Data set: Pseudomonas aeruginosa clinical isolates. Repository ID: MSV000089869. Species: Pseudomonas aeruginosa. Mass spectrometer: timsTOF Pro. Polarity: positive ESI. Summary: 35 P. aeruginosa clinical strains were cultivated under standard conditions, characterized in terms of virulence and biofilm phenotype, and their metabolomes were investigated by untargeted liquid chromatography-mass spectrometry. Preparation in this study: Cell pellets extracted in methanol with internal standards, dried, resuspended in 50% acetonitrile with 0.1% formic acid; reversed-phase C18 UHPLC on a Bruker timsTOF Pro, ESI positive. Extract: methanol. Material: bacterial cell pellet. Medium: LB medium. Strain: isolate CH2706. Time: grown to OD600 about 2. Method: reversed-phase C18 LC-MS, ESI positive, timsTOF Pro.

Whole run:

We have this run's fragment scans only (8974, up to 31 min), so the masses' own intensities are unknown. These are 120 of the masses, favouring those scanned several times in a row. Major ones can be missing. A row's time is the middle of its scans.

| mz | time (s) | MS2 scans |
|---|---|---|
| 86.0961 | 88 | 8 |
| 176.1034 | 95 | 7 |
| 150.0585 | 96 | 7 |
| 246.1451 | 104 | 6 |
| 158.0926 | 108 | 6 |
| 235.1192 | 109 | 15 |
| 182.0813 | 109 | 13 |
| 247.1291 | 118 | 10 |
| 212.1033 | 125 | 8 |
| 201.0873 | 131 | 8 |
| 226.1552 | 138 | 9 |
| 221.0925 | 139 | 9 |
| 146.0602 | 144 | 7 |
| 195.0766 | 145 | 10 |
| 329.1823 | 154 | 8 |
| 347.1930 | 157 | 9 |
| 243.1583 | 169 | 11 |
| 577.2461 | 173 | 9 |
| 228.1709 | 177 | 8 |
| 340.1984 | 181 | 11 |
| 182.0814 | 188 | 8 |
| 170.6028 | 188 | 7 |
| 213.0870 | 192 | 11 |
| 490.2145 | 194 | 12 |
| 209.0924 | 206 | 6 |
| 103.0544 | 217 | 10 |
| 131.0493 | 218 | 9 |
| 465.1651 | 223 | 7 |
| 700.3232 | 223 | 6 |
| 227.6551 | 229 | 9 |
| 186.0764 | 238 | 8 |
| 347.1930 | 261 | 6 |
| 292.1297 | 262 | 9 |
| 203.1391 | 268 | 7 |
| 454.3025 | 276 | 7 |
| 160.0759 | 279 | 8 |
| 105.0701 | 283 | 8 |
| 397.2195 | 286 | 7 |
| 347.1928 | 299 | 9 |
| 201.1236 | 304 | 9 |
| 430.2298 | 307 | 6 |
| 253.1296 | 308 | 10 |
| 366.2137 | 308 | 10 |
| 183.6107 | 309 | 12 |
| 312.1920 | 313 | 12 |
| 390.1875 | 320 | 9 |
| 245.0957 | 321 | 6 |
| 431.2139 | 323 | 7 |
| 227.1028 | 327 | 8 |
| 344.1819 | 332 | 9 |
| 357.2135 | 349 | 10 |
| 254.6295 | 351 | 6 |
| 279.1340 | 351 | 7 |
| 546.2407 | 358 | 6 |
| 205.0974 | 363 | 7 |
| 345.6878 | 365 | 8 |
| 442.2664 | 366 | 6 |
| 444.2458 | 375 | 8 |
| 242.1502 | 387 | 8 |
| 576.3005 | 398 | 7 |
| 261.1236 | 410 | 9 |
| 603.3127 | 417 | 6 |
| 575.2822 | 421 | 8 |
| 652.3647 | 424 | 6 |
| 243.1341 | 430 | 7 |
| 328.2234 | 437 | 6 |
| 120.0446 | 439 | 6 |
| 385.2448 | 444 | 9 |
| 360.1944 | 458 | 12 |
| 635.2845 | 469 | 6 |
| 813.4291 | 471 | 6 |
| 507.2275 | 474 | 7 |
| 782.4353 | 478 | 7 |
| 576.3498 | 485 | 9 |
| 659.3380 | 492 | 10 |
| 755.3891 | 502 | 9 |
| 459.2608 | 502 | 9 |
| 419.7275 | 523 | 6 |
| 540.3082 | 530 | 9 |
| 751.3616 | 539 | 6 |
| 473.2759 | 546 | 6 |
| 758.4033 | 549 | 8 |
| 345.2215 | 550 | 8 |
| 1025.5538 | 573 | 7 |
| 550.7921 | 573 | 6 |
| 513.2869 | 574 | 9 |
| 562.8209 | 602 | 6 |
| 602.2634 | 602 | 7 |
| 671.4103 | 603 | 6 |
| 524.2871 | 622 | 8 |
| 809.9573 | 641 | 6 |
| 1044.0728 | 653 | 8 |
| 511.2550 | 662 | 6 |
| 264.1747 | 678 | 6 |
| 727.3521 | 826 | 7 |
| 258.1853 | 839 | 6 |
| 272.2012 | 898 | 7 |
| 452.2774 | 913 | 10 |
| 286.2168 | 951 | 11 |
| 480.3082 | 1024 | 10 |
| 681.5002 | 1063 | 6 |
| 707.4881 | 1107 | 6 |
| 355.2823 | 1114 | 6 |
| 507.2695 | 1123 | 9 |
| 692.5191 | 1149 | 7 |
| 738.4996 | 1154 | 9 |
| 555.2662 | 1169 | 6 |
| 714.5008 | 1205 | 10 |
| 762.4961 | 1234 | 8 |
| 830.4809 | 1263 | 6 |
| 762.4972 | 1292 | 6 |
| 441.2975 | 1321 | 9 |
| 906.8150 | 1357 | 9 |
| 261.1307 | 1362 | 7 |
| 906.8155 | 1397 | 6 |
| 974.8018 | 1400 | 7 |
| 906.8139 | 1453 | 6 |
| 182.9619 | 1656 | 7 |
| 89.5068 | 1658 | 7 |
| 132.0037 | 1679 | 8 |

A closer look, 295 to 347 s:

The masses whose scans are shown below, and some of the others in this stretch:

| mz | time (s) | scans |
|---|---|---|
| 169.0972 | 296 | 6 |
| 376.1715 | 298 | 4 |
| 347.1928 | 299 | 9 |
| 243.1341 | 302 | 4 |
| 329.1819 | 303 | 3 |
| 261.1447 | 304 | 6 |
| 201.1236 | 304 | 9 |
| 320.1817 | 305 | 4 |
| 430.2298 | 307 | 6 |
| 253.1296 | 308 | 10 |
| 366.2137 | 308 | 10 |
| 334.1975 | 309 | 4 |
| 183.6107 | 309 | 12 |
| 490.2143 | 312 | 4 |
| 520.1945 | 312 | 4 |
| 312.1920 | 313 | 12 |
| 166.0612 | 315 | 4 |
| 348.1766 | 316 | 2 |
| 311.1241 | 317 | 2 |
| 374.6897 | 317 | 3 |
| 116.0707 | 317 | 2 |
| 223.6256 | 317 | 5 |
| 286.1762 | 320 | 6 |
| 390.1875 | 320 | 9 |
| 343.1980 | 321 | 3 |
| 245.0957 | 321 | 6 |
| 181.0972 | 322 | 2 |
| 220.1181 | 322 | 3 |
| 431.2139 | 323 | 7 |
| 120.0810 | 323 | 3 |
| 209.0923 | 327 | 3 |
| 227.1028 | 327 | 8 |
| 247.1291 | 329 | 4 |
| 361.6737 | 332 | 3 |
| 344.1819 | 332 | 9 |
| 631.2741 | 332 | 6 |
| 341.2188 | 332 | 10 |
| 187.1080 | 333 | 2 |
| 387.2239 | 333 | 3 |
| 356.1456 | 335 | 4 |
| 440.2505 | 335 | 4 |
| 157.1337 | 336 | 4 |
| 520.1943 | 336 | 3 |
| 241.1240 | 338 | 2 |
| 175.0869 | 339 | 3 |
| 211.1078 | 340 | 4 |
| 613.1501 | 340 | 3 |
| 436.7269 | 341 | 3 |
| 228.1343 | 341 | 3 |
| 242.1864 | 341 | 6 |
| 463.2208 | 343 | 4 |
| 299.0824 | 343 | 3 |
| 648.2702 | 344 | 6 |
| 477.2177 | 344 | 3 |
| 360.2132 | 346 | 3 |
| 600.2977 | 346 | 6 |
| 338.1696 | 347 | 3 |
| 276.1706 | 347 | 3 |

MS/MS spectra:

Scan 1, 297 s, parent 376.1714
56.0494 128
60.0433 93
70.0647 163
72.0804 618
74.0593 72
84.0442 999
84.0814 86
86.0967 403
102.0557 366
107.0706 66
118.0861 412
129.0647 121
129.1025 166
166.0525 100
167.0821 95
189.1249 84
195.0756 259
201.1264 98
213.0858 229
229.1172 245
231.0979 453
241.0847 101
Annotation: C15H26N3O8+; most likely C15H25N3O8 as [M+H]+. No structure assigned.
Peak formulas, by exact mass: 241.0847 = C13H11N3O2+•; 231.0979 = C9H15N2O5+ (loss of C6H11NO3); 167.0821 = C8H11N2O2+; 129.1025 = C6H13N2O+; 118.0861 = C5H12NO2+; 107.0706 = C4H11O3+; 102.0557 = C4H8NO2+; 86.0967 = C5H12N+; 84.0814 = C5H10N+; 84.0442 = C4H6NO+; 74.0593 = C3H8NO+; 72.0804 = C4H10N+; 70.0647 = C4H8N+; 56.0494 = C3H6N+

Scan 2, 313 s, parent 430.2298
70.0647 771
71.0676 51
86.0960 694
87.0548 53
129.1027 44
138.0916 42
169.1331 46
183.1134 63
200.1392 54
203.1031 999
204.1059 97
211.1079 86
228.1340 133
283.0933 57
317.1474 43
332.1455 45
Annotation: C18H32N5O7+; most likely C18H31N5O7 as [M+H]+. No structure assigned. Class: Polypeptides.
Possible structures for C18H31N5O7 [M+H]+ (probability): CCC(C)C(N)C(=O)NC(CC(N)=O)C(=O)N1CCCC1C(=O)NC(CO)C(=O)O (in silico) 14%; something else 86%
Peak formulas, by exact mass: 332.1455 = C13H22N3O7+ (loss of C5H10N2); 283.0933 = C12H15N2O6+ (loss of C6H17N3O); 228.1340 = C10H18N3O3+; 211.1079 = C10H15N2O3+; 203.1031 = C8H15N2O4+; 200.1392 = C9H18N3O2+; 183.1134 = C9H15N2O2+; 169.1331 = C9H17N2O+; 138.0916 = C8H12NO+; 129.1027 = C6H13N2O+; 87.0548 = C3H7N2O+; 86.0960 = C5H12N+; 70.0647 = C4H8N+

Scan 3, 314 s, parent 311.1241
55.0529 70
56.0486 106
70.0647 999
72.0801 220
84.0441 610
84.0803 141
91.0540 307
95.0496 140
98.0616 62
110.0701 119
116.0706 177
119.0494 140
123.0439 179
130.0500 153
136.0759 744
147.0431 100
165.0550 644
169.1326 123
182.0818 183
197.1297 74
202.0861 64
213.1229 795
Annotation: [M+H]+ of C14H18N2O6: Glutamyltyrosine, NC(CCC(=O)NC(Cc1ccc(O)cc1)C(=O)O)C(=O)O. Class: Carboxylic acids and derivatives.
Possible structures for C14H18N2O6 [M+H]+ (probability): Glutamyltyrosine, NC(CCC(=O)NC(Cc1ccc(O)cc1)C(=O)O)C(=O)O 92%; something else 8%
Peak formulas, by exact mass: 213.1229 = C10H17N2O3+ (loss of C4H2O3); 202.0861 = C12H12NO2+ (loss of C2H7NO4); 182.0818 = C9H12NO3+ (piece *NC(Cc1ccc(O)cc1)C(=O)O); 165.0550 = C9H9O3+ (piece *C(Cc1ccc(O)cc1)C(=O)O); 136.0759 = C8H10NO+ tyrosine immonium; 130.0500 = C5H8NO3+ (piece *C(=O)CCC(N)C(=O)O); 123.0439 = C7H7O2+ (loss of C7H12N2O4); 119.0494 = C8H7O+ (loss of C6H12N2O5); 116.0706 = C5H10NO2+ (loss of C9H9NO4); 95.0496 = C6H7O+ (piece *c1ccc(O)cc1); 91.0540 = C7H7+ benzyl/tropylium; 84.0803 = C5H10N+; 84.0441 = C4H6NO+; 72.0801 = C4H10N+; 70.0647 = C4H8N+; 56.0486 = C3H6N+

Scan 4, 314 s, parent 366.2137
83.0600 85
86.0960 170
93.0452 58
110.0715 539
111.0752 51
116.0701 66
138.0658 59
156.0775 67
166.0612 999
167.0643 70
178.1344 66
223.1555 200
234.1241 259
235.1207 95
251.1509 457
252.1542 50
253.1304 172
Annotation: C17H28N5O4+; most likely C17H27N5O4 as [M+H]+. No structure assigned.
Possible structures for C17H27N5O4 [M+H]+ (probability): CC(C)CC(N)C(=O)NC(Cc1cnc[nH]1)C(=O)N1CCCC1C(=O)O 47%; CCC(C)C(N)C(=O)NC(Cc1cnc[nH]1)C(=O)N1CCCC1C(=O)O 11%; something else 42%
Peak formulas, by exact mass: 253.1304 = C11H17N4O3+ (loss of C6H11NO); 251.1509 = C12H19N4O2+ (loss of C5H9NO2); 234.1241 = C12H16N3O2+ (loss of C5H12N2O2); 223.1555 = C11H19N4O+ (loss of C6H9NO3); 178.1344 = C10H16N3+ (loss of C7H12N2O4); 166.0612 = C7H8N3O2+; 156.0775 = C6H10N3O2+; 138.0658 = C6H8N3O+; 116.0701 = C5H10NO2+; 110.0715 = C5H8N3+; 93.0452 = C5H5N2+; 86.0960 = C5H12N+; 83.0600 = C4H7N2+

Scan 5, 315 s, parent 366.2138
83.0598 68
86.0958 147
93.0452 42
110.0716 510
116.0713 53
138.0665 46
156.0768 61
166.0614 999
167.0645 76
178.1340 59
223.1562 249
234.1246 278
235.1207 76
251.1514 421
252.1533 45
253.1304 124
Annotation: C17H28N5O4+; most likely C17H27N5O4 as [M+H]+. No structure assigned.
Possible structures for C17H27N5O4 [M+H]+ (probability): CC(C)CC(N)C(=O)NC(Cc1cnc[nH]1)C(=O)N1CCCC1C(=O)O 47%; CCC(C)C(N)C(=O)NC(Cc1cnc[nH]1)C(=O)N1CCCC1C(=O)O 11%; something else 42%
Peak formulas, by exact mass: 253.1304 = C11H17N4O3+ (loss of C6H11NO); 251.1514 = C12H19N4O2+ (loss of C5H9NO2); 234.1246 = C12H16N3O2+ (loss of C5H12N2O2); 223.1562 = C11H19N4O+ (loss of C6H9NO3); 178.1340 = C10H16N3+ (loss of C7H12N2O4); 166.0614 = C7H8N3O2+; 156.0768 = C6H10N3O2+; 138.0665 = C6H8N3O+; 116.0713 = C5H10NO2+; 110.0716 = C5H8N3+; 93.0452 = C5H5N2+; 86.0958 = C5H12N+; 83.0598 = C4H7N2+

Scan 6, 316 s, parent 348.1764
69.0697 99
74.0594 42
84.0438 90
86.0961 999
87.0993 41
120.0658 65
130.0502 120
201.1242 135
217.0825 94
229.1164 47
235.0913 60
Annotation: [M+H]+ of C14H25N3O7; a weak lead is Ile-Asp-Thr, CCC(C)C(N)C(=O)NC(CC(=O)O)C(=O)NC(C(=O)O)C(C)O or something close to it. Class: Polypeptides.
Possible structures for C14H25N3O7 [M+H]+ (probability): Ile-Asp-Thr, CCC(C)C(N)C(=O)NC(CC(=O)O)C(=O)NC(C(=O)O)C(C)O 35%; Leu-Asp-Thr, CC(C)CC(N)C(=O)NC(CC(=O)O)C(=O)NC(C(=O)O)C(C)O 5%; something else 60%
Peak formulas, by exact mass: 217.0825 = C8H13N2O5+ (loss of C6H13NO2); 201.1242 = C9H17N2O3+ (loss of C5H9NO4); 130.0502 = C5H8NO3+; 120.0658 = C4H10NO3+; 86.0961 = C5H12N+; 84.0438 = C4H6NO+; 74.0594 = C3H8NO+; 69.0697 = C5H9+

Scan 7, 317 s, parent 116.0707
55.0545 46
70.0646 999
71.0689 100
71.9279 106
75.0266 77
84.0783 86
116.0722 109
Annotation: C5H10NO2+; most likely C5H9NO2 as [M+H]+. No structure assigned. Class: Carboxylic acids and derivatives.
Peak formulas, by exact mass: 70.0646 = C4H8N+ (loss of CH2O2); 55.0545 = C4H7+ (loss of CH3NO2)

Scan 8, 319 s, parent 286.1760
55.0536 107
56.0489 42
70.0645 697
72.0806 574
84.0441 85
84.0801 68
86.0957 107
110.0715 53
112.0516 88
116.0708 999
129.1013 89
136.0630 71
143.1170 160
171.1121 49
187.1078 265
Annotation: C13H24N3O4+; most likely C13H23N3O4 as [M+H]+. No structure assigned.
Possible structures for C13H23N3O4 [M+H]+ (probability): Val-Ala-Pro, CC(NC(=O)C(N)C(C)C)C(=O)N1CCCC1C(=O)O 41%; something else 59%
Peak formulas, by exact mass: 187.1078 = C8H15N2O3+ (loss of C5H9NO); 171.1121 = C8H15N2O2+ (loss of C5H9NO2); 116.0708 = C5H10NO2+ (loss of C8H14N2O2); 112.0516 = C4H6N3O+ (loss of C9H18O3); 110.0715 = C5H8N3+ (loss of C8H16O4); 86.0957 = C5H12N+; 84.0801 = C5H10N+; 84.0441 = C4H6NO+; 72.0806 = C4H10N+; 70.0645 = C4H8N+; 56.0489 = C3H6N+; 55.0536 = C4H7+

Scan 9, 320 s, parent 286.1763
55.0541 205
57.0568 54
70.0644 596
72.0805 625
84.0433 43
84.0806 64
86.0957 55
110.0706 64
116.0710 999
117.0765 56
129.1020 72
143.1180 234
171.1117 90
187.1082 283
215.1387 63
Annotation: C13H24N3O4+; most likely C13H23N3O4 as [M+H]+. No structure assigned.
Possible structures for C13H23N3O4 [M+H]+ (probability): Val-Ala-Pro, CC(NC(=O)C(N)C(C)C)C(=O)N1CCCC1C(=O)O 41%; something else 59%
Peak formulas, by exact mass: 215.1387 = C10H19N2O3+ (loss of C3H5NO); 187.1082 = C8H15N2O3+ (loss of C5H9NO); 143.1180 = C7H15N2O+ (loss of C6H9NO3); 129.1020 = C6H13N2O+ (loss of C7H11NO3); 116.0710 = C5H10NO2+ (loss of C8H14N2O2); 110.0706 = C5H8N3+ (loss of C8H16O4); 86.0957 = C5H12N+; 84.0806 = C5H10N+; 72.0805 = C4H10N+; 70.0644 = C4H8N+; 55.0541 = C4H7+

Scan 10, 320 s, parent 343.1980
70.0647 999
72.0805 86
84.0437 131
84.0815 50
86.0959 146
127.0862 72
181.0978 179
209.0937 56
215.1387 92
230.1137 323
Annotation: C15H27N4O5+; most likely C15H26N4O5 as [M+H]+. No structure assigned.
Peak formulas, by exact mass: 230.1137 = C9H16N3O4+ (loss of C6H11NO); 215.1387 = C10H19N2O3+ (loss of C5H8N2O2); 181.0978 = C9H13N2O2+ (loss of C6H14N2O3); 127.0862 = C6H11N2O+; 86.0959 = C5H12N+; 84.0815 = C5H10N+; 84.0437 = C4H6NO+; 72.0805 = C4H10N+; 70.0647 = C4H8N+

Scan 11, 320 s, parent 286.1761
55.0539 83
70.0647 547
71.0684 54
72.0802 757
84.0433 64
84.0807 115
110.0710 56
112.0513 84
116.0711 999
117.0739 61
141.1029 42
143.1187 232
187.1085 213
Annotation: C13H24N3O4+; most likely C13H23N3O4 as [M+H]+. No structure assigned.
Possible structures for C13H23N3O4 [M+H]+ (probability): Val-Ala-Pro, CC(NC(=O)C(N)C(C)C)C(=O)N1CCCC1C(=O)O 41%; something else 59%
Peak formulas, by exact mass: 187.1085 = C8H15N2O3+ (loss of C5H9NO); 143.1187 = C7H15N2O+ (loss of C6H9NO3); 141.1029 = C7H13N2O+ (loss of C6H11NO3); 116.0711 = C5H10NO2+ (loss of C8H14N2O2); 112.0513 = C4H6N3O+ (loss of C9H18O3); 110.0710 = C5H8N3+ (loss of C8H16O4); 84.0807 = C5H10N+; 72.0802 = C4H10N+; 70.0647 = C4H8N+; 55.0539 = C4H7+

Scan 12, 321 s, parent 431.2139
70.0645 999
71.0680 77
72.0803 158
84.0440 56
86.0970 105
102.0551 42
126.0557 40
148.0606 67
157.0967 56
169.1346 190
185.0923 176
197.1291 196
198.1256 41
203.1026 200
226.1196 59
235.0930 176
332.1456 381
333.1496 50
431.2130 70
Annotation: C18H31N4O8+; most likely C18H30N4O8 as [M+H]+. No structure assigned. Class: Polypeptides.
Possible structures for C18H30N4O8 [M+H]+ (probability): CC(C)C(N)C(=O)N1CCCC1C(=O)NC(CO)C(=O)NC(CCC(=O)O)C(=O)O (in silico) 20%; something else 80%
Peak formulas, by exact mass: 431.2130 = precursor; 332.1456 = C13H22N3O7+ (loss of C5H9NO); 235.0930 = C8H15N2O6+ (loss of C10H16N2O2); 226.1196 = C10H16N3O3+; 203.1026 = C8H15N2O4+; 197.1291 = C10H17N2O2+; 185.0923 = C8H13N2O3+; 169.1346 = C9H17N2O+; 157.0967 = C7H13N2O2+; 148.0606 = C5H10NO4+; 126.0557 = C6H8NO2+; 102.0551 = C4H8NO2+; 86.0970 = C5H12N+; 84.0440 = C4H6NO+; 72.0803 = C4H10N+; 70.0645 = C4H8N+

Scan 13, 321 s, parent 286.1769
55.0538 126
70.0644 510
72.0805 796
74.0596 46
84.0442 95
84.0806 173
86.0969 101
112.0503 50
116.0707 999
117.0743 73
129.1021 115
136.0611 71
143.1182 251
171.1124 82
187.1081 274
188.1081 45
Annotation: C13H24N3O4+; most likely C13H23N3O4 as [M+H]+. No structure assigned.
Possible structures for C13H23N3O4 [M+H]+ (probability): Val-Ala-Pro, CC(NC(=O)C(N)C(C)C)C(=O)N1CCCC1C(=O)O 41%; something else 59%
Peak formulas, by exact mass: 188.1081 = C12H14NO+; 187.1081 = C8H15N2O3+ (loss of C5H9NO); 171.1124 = C8H15N2O2+ (loss of C5H9NO2); 143.1182 = C7H15N2O+ (loss of C6H9NO3); 136.0611 = C4H10NO4+ (loss of C9H14N2); 129.1021 = C6H13N2O+ (loss of C7H11NO3); 116.0707 = C5H10NO2+ (loss of C8H14N2O2); 112.0503 = C4H6N3O+ (loss of C9H18O3); 86.0969 = C5H12N+; 84.0806 = C5H10N+; 84.0442 = C4H6NO+; 74.0596 = C3H8NO+; 72.0805 = C4H10N+; 70.0644 = C4H8N+; 55.0538 = C4H7+

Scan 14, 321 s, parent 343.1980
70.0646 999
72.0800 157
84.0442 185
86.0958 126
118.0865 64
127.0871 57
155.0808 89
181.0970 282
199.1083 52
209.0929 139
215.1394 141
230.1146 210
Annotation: C15H27N4O5+; most likely C15H26N4O5 as [M+H]+. No structure assigned.
Peak formulas, by exact mass: 230.1146 = C9H16N3O4+ (loss of C6H11NO); 215.1394 = C10H19N2O3+ (loss of C5H8N2O2); 209.0929 = C10H13N2O3+ (loss of C5H14N2O2); 199.1083 = C9H15N2O3+ (loss of C6H12N2O2); 181.0970 = C9H13N2O2+ (loss of C6H14N2O3); 155.0808 = C7H11N2O2+ (loss of C8H16N2O3); 127.0871 = C6H11N2O+; 118.0865 = C5H12NO2+; 86.0958 = C5H12N+; 84.0442 = C4H6NO+; 72.0800 = C4H10N+; 70.0646 = C4H8N+

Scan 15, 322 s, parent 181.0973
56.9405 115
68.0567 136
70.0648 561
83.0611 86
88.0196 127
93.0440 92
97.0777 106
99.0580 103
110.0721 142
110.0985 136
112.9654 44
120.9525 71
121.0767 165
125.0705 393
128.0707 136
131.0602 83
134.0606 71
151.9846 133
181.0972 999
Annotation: The ion is C9H13N2O2+. Possibly formed in the source.
Peak formulas, by exact mass: 181.0972 = precursor; 134.0606 = C8H8NO+ (loss of CH5NO); 131.0602 = C8H7N2+; 128.0707 = C6H10NO2+ (loss of C3H3N); 125.0705 = C6H9N2O+ (loss of C3H4O); 121.0767 = C7H9N2+ (loss of C2H4O2); 93.0440 = C5H5N2+ (loss of C4H8O2); 83.0611 = C4H7N2+ (loss of C5H6O2); 70.0648 = C4H8N+ (loss of C5H5NO2)

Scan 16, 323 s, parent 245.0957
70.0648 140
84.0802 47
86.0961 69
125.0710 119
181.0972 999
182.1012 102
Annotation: C10H17N2O3S+; most likely C10H16N2O3S as [M+H]+. No structure assigned. Class: Carboxylic acids and derivatives.
Possible structures for C10H16N2O3S [M+H]+ (probability): Cyclo(L-Pro-OMet), C[S+]([O-])CCC1NC(=O)C2CCCN2C1=O 50%; something else 50%
Peak formulas, by exact mass: 181.0972 = C9H13N2O2+ (loss of CH4OS); 125.0710 = C6H9N2O+ (loss of C4H8O2S); 86.0961 = C5H12N+ (loss of C5H5NO3S); 84.0802 = C5H10N+ (loss of C5H7NO3S); 70.0648 = C4H8N+ (loss of C6H9NO3S)

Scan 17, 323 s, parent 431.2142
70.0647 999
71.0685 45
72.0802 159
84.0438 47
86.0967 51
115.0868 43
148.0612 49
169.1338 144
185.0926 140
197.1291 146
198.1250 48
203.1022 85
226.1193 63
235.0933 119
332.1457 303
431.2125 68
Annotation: C18H31N4O8+; most likely C18H30N4O8 as [M+H]+. No structure assigned. Class: Polypeptides.
Possible structures for C18H30N4O8 [M+H]+ (probability): CC(C)C(N)C(=O)N1CCCC1C(=O)NC(CO)C(=O)NC(CCC(=O)O)C(=O)O (in silico) 20%; something else 80%
Peak formulas, by exact mass: 431.2125 = precursor; 332.1457 = C13H22N3O7+ (loss of C5H9NO); 235.0933 = C8H15N2O6+ (loss of C10H16N2O2); 226.1193 = C10H16N3O3+; 203.1022 = C8H15N2O4+; 197.1291 = C10H17N2O2+; 185.0926 = C8H13N2O3+; 169.1338 = C9H17N2O+; 148.0612 = C5H10NO4+; 115.0868 = C5H11N2O+; 86.0967 = C5H12N+; 84.0438 = C4H6NO+; 72.0802 = C4H10N+; 70.0647 = C4H8N+

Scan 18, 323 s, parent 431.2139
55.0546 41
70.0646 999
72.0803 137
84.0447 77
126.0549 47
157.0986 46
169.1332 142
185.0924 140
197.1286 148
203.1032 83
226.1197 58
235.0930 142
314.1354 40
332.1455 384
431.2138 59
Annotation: C18H31N4O8+; most likely C18H30N4O8 as [M+H]+. No structure assigned. Class: Polypeptides.
Possible structures for C18H30N4O8 [M+H]+ (probability): CC(C)C(N)C(=O)N1CCCC1C(=O)NC(CO)C(=O)NC(CCC(=O)O)C(=O)O (in silico) 20%; something else 80%
Peak formulas, by exact mass: 431.2138 = precursor; 332.1455 = C13H22N3O7+ (loss of C5H9NO); 314.1354 = C13H20N3O6+ (loss of C5H11NO2); 235.0930 = C8H15N2O6+ (loss of C10H16N2O2); 226.1197 = C10H16N3O3+; 203.1032 = C8H15N2O4+; 197.1286 = C10H17N2O2+; 185.0924 = C8H13N2O3+; 169.1332 = C9H17N2O+; 126.0549 = C6H8NO2+; 84.0447 = C4H6NO+; 72.0803 = C4H10N+; 70.0646 = C4H8N+; 55.0546 = C4H7+

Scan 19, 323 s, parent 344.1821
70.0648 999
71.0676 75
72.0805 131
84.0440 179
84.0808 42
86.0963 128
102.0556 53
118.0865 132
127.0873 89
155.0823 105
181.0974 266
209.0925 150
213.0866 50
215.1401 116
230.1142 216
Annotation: C15H26N3O6+; most likely C15H25N3O6 as [M+H]+. No structure assigned.
Possible structures for C15H25N3O6 [M+H]+ (probability): Glu-Pro-Val, CC(C)C(NC(=O)C1CCCN1C(=O)C(N)CCC(=O)O)C(=O)O 25%; Glu-Val-Pro, CC(C)C(NC(=O)C(N)CCC(=O)O)C(=O)N1CCCC1C(=O)O 12%; something else 63%
Peak formulas, by exact mass: 230.1142 = C9H16N3O4+ (loss of C6H10O2); 215.1401 = C10H19N2O3+ (loss of C5H7NO3); 213.0866 = C9H13N2O4+ (loss of C6H13NO2); 209.0925 = C10H13N2O3+ (loss of C5H13NO3); 181.0974 = C9H13N2O2+ (loss of C6H13NO4); 155.0823 = C7H11N2O2+ (loss of C8H15NO4); 127.0873 = C6H11N2O+; 118.0865 = C5H12NO2+; 102.0556 = C4H8NO2+; 86.0963 = C5H12N+; 84.0808 = C5H10N+; 84.0440 = C4H6NO+; 72.0805 = C4H10N+; 70.0648 = C4H8N+

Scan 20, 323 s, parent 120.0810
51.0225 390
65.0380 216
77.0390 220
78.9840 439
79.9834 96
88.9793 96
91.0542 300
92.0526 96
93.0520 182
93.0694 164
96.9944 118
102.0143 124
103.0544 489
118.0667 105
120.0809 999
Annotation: The ion is C8H10N+. Possibly formed in the source.
Peak formulas, by exact mass: 120.0809 = precursor; 103.0544 = C8H7+ (loss of NH3); 93.0694 = C7H9+ (loss of HCN); 91.0542 = C7H7+ (loss of CH3N); 77.0390 = C6H5+ (loss of C2H5N); 65.0380 = C5H5+ (loss of C3H5N); 51.0225 = C4H3+ (loss of C4H7N)

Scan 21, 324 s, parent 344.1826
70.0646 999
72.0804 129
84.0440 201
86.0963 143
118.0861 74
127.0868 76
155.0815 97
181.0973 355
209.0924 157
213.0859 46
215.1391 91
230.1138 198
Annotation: C15H26N3O6+; most likely C15H25N3O6 as [M+H]+. No structure assigned.
Possible structures for C15H25N3O6 [M+H]+ (probability): Glu-Pro-Val, CC(C)C(NC(=O)C1CCCN1C(=O)C(N)CCC(=O)O)C(=O)O 25%; Glu-Val-Pro, CC(C)C(NC(=O)C(N)CCC(=O)O)C(=O)N1CCCC1C(=O)O 12%; something else 63%
Peak formulas, by exact mass: 230.1138 = C9H16N3O4+ (loss of C6H10O2); 215.1391 = C10H19N2O3+ (loss of C5H7NO3); 209.0924 = C10H13N2O3+ (loss of C5H13NO3); 181.0973 = C9H13N2O2+ (loss of C6H13NO4); 155.0815 = C7H11N2O2+ (loss of C8H15NO4); 127.0868 = C6H11N2O+; 118.0861 = C5H12NO2+; 86.0963 = C5H12N+; 84.0440 = C4H6NO+; 72.0804 = C4H10N+; 70.0646 = C4H8N+

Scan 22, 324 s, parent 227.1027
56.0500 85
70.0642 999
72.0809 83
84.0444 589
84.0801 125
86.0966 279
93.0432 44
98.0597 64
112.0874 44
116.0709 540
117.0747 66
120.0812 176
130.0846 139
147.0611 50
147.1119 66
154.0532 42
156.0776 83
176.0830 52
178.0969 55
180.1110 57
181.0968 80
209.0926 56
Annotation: C10H15N2O4+; most likely C10H14N2O4 as [M+H]+. No structure assigned. Class: Carboxylic acids and derivatives.
Peak formulas, by exact mass: 209.0926 = C10H13N2O3+ (loss of H2O); 181.0968 = C9H13N2O2+ (loss of CH2O2); 120.0812 = C8H10N+ (loss of C2H5NO4); 116.0709 = C5H10NO2+ (loss of C5H5NO2); 98.0597 = C5H8NO+ (loss of C5H7NO3); 86.0966 = C5H12N+ (loss of C5H3NO4); 84.0801 = C5H10N+ (loss of C5H5NO4); 84.0444 = C4H6NO+ (loss of C6H9NO3); 72.0809 = C4H10N+ (loss of C6H5NO4); 56.0500 = C3H6N+ (loss of C7H9NO4)

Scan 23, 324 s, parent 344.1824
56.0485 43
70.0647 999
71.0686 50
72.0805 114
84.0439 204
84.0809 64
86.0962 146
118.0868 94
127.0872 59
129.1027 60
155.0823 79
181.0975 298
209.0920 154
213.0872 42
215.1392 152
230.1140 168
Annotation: C15H26N3O6+; most likely C15H25N3O6 as [M+H]+. No structure assigned.
Possible structures for C15H25N3O6 [M+H]+ (probability): Glu-Pro-Val, CC(C)C(NC(=O)C1CCCN1C(=O)C(N)CCC(=O)O)C(=O)O 25%; Glu-Val-Pro, CC(C)C(NC(=O)C(N)CCC(=O)O)C(=O)N1CCCC1C(=O)O 12%; something else 63%
Peak formulas, by exact mass: 230.1140 = C9H16N3O4+ (loss of C6H10O2); 215.1392 = C10H19N2O3+ (loss of C5H7NO3); 213.0872 = C9H13N2O4+ (loss of C6H13NO2); 209.0920 = C10H13N2O3+ (loss of C5H13NO3); 181.0975 = C9H13N2O2+ (loss of C6H13NO4); 155.0823 = C7H11N2O2+ (loss of C8H15NO4); 129.1027 = C6H13N2O+; 127.0872 = C6H11N2O+; 118.0868 = C5H12NO2+; 86.0962 = C5H12N+; 84.0809 = C5H10N+; 84.0439 = C4H6NO+; 72.0805 = C4H10N+; 70.0647 = C4H8N+

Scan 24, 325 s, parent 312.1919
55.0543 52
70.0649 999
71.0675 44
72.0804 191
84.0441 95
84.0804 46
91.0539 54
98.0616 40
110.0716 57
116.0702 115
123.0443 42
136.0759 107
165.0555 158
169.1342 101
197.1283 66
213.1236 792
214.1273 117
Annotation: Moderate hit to Val-pro-pro, CC(C)C(N)C(=O)N1CCCC1C(=O)N1CCCC1C(=O)O; C15H25N3O4 as [M+H]+. The formula is firmer than the structure. Class: Polypeptides.
Peak formulas, by exact mass: 213.1236 = C10H17N2O3+ (loss of C5H9NO); 197.1283 = C10H17N2O2+ (loss of C5H9NO2); 169.1342 = C9H17N2O+ (loss of C6H9NO3); 116.0702 = C5H10NO2+ (loss of C10H16N2O2); 72.0804 = C4H10N+; 70.0649 = C4H8N+

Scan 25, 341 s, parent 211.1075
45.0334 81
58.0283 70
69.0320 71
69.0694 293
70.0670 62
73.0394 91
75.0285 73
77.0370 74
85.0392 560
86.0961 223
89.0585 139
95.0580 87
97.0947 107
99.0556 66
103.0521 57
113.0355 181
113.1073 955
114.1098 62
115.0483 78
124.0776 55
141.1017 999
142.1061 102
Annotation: The ion is C10H15N2O3+.
Possible structures for C10H14N2O3 [M+H]+ (probability): 1-acetyl-3-(2-methylpropylidene)piperazine-2,5-dione, CC(=O)N1CC(=O)NC(=CC(C)C)C1=O 15%; something else 85%
Peak formulas, by exact mass: 141.1017 = C7H13N2O+ (loss of C3H2O2); 113.1073 = C6H13N2+ (loss of C4H2O3); 113.0355 = C4H5N2O2+ (loss of C6H10O); 99.0556 = C4H7N2O+ (loss of C6H8O2); 86.0961 = C5H12N+ (loss of C5H3NO3); 85.0392 = C3H5N2O+ (loss of C7H10O2); 73.0394 = C2H5N2O+ (loss of C8H10O2); 69.0694 = C5H9+ (loss of C5H6N2O3); 58.0283 = C2H4NO+ (loss of C8H11NO2); 45.0334 = C2H5O+ (loss of C8H10N2O2)

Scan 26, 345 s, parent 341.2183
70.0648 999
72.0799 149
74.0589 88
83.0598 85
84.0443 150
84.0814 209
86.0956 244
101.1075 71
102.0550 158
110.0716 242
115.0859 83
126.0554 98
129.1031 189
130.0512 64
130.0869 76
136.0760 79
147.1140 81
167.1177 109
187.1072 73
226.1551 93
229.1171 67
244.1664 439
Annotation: Level 3: C16H28N4O4 | [M+H]+ | prolylprolyllysine or isomer | NCCCCC(NC(=O)C1CCCN1C(=O)C1CCCN1)C(=O)O. Compound class: Organic Polymers / Polypeptides.
Peak formulas, by exact mass: 244.1664 = C11H22N3O3+ (loss of C5H7NO); 226.1551 = C11H20N3O2+ (loss of C5H9NO2); 167.1177 = C9H15N2O+ (loss of C7H14N2O3); 136.0760 = C8H10NO+; 130.0869 = C6H12NO2+; 129.1031 = C6H13N2O+; 126.0554 = C6H8NO2+; 110.0716 = C5H8N3+; 101.1075 = C5H13N2+; 86.0956 = C5H12N+; 84.0814 = C5H10N+; 84.0443 = C4H6NO+; 72.0799 = C4H10N+; 70.0648 = C4H8N+

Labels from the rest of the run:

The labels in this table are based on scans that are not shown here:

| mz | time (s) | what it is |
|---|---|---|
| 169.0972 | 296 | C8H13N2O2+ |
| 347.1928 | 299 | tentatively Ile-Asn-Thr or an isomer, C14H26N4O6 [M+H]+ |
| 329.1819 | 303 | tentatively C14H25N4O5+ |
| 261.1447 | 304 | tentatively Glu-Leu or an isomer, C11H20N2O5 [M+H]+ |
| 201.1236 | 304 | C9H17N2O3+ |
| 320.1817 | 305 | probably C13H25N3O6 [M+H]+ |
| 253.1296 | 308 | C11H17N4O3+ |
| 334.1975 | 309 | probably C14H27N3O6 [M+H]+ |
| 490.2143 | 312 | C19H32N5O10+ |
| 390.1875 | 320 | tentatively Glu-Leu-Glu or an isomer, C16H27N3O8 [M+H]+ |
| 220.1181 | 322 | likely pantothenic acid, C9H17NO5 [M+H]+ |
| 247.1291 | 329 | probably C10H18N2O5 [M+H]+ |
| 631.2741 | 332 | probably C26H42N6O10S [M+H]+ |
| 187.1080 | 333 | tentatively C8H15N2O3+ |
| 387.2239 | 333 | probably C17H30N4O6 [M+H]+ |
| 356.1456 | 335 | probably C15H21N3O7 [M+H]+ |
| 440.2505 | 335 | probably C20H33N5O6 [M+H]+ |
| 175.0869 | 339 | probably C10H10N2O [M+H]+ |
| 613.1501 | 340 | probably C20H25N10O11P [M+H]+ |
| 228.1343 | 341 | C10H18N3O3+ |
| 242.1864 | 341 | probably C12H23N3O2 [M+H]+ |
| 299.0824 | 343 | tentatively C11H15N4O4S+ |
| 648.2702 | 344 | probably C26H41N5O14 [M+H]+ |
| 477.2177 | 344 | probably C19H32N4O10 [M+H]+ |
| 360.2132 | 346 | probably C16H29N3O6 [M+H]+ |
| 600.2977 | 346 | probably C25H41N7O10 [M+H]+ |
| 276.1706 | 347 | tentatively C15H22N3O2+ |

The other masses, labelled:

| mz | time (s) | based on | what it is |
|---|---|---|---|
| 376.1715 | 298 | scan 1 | probably C15H25N3O8 [M+H]+ |
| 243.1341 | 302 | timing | probably [M+H-H2O]+ of the molecule that gives 261.1447 (tentatively Glu-Leu or an isomer) |
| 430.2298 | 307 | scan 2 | probably C18H31N5O7 [M+H]+ |
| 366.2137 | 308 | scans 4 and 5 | probably C17H27N5O4 [M+H]+ |
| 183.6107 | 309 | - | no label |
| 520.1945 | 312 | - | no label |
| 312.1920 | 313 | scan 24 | tentatively Val-pro-pro or an isomer, C15H25N3O4 [M+H]+ |
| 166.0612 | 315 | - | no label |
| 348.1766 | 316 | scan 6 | tentatively Ile-Asp-Thr or an isomer, C14H25N3O7 [M+H]+ |
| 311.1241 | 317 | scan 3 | Glutamyltyrosine, C14H18N2O6 [M+H]+ |
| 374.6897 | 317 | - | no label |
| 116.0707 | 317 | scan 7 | probably C5H9NO2 [M+H]+ |
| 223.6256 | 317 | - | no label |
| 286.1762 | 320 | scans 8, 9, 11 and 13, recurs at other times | probably C13H23N3O4 [M+H]+ (perhaps background, or a peak's tail) |
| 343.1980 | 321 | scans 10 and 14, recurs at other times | probably C15H26N4O5 [M+H]+ (perhaps background, or a peak's tail) |
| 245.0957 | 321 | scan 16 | probably C10H16N2O3S [M+H]+ |
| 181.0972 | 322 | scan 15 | C9H13N2O2+ |
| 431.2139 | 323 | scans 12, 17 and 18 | probably C18H30N4O8 [M+H]+ |
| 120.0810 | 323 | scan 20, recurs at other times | C8H10N+ (perhaps background, or a peak's tail) |
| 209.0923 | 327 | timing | probably [M+H-H2O]+ of the molecule that gives 227.1028 (C10H14N2O4) |
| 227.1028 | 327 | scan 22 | probably C10H14N2O4 [M+H]+ |
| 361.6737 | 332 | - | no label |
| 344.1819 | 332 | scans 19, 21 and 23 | probably C15H25N3O6 [M+H]+ |
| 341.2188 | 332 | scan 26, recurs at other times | tentatively prolylprolyllysine or an isomer, C16H28N4O4 [M+H]+ (perhaps background, or a peak's tail) |
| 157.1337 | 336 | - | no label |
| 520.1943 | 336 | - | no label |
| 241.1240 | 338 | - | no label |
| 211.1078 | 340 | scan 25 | C10H15N2O3+ |
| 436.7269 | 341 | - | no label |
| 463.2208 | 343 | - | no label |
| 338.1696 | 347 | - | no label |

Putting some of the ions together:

- At 304 s, 2 masses probably come from one molecule, tentatively Glu-Leu or an isomer (C11H20N2O5): 261.1447 [M+H]+ and 243.1341 [M+H-H2O]+.
- At 327 s, 2 masses probably come from one molecule, C10H14N2O4: 227.1028 [M+H]+ and 209.0923 [M+H-H2O]+.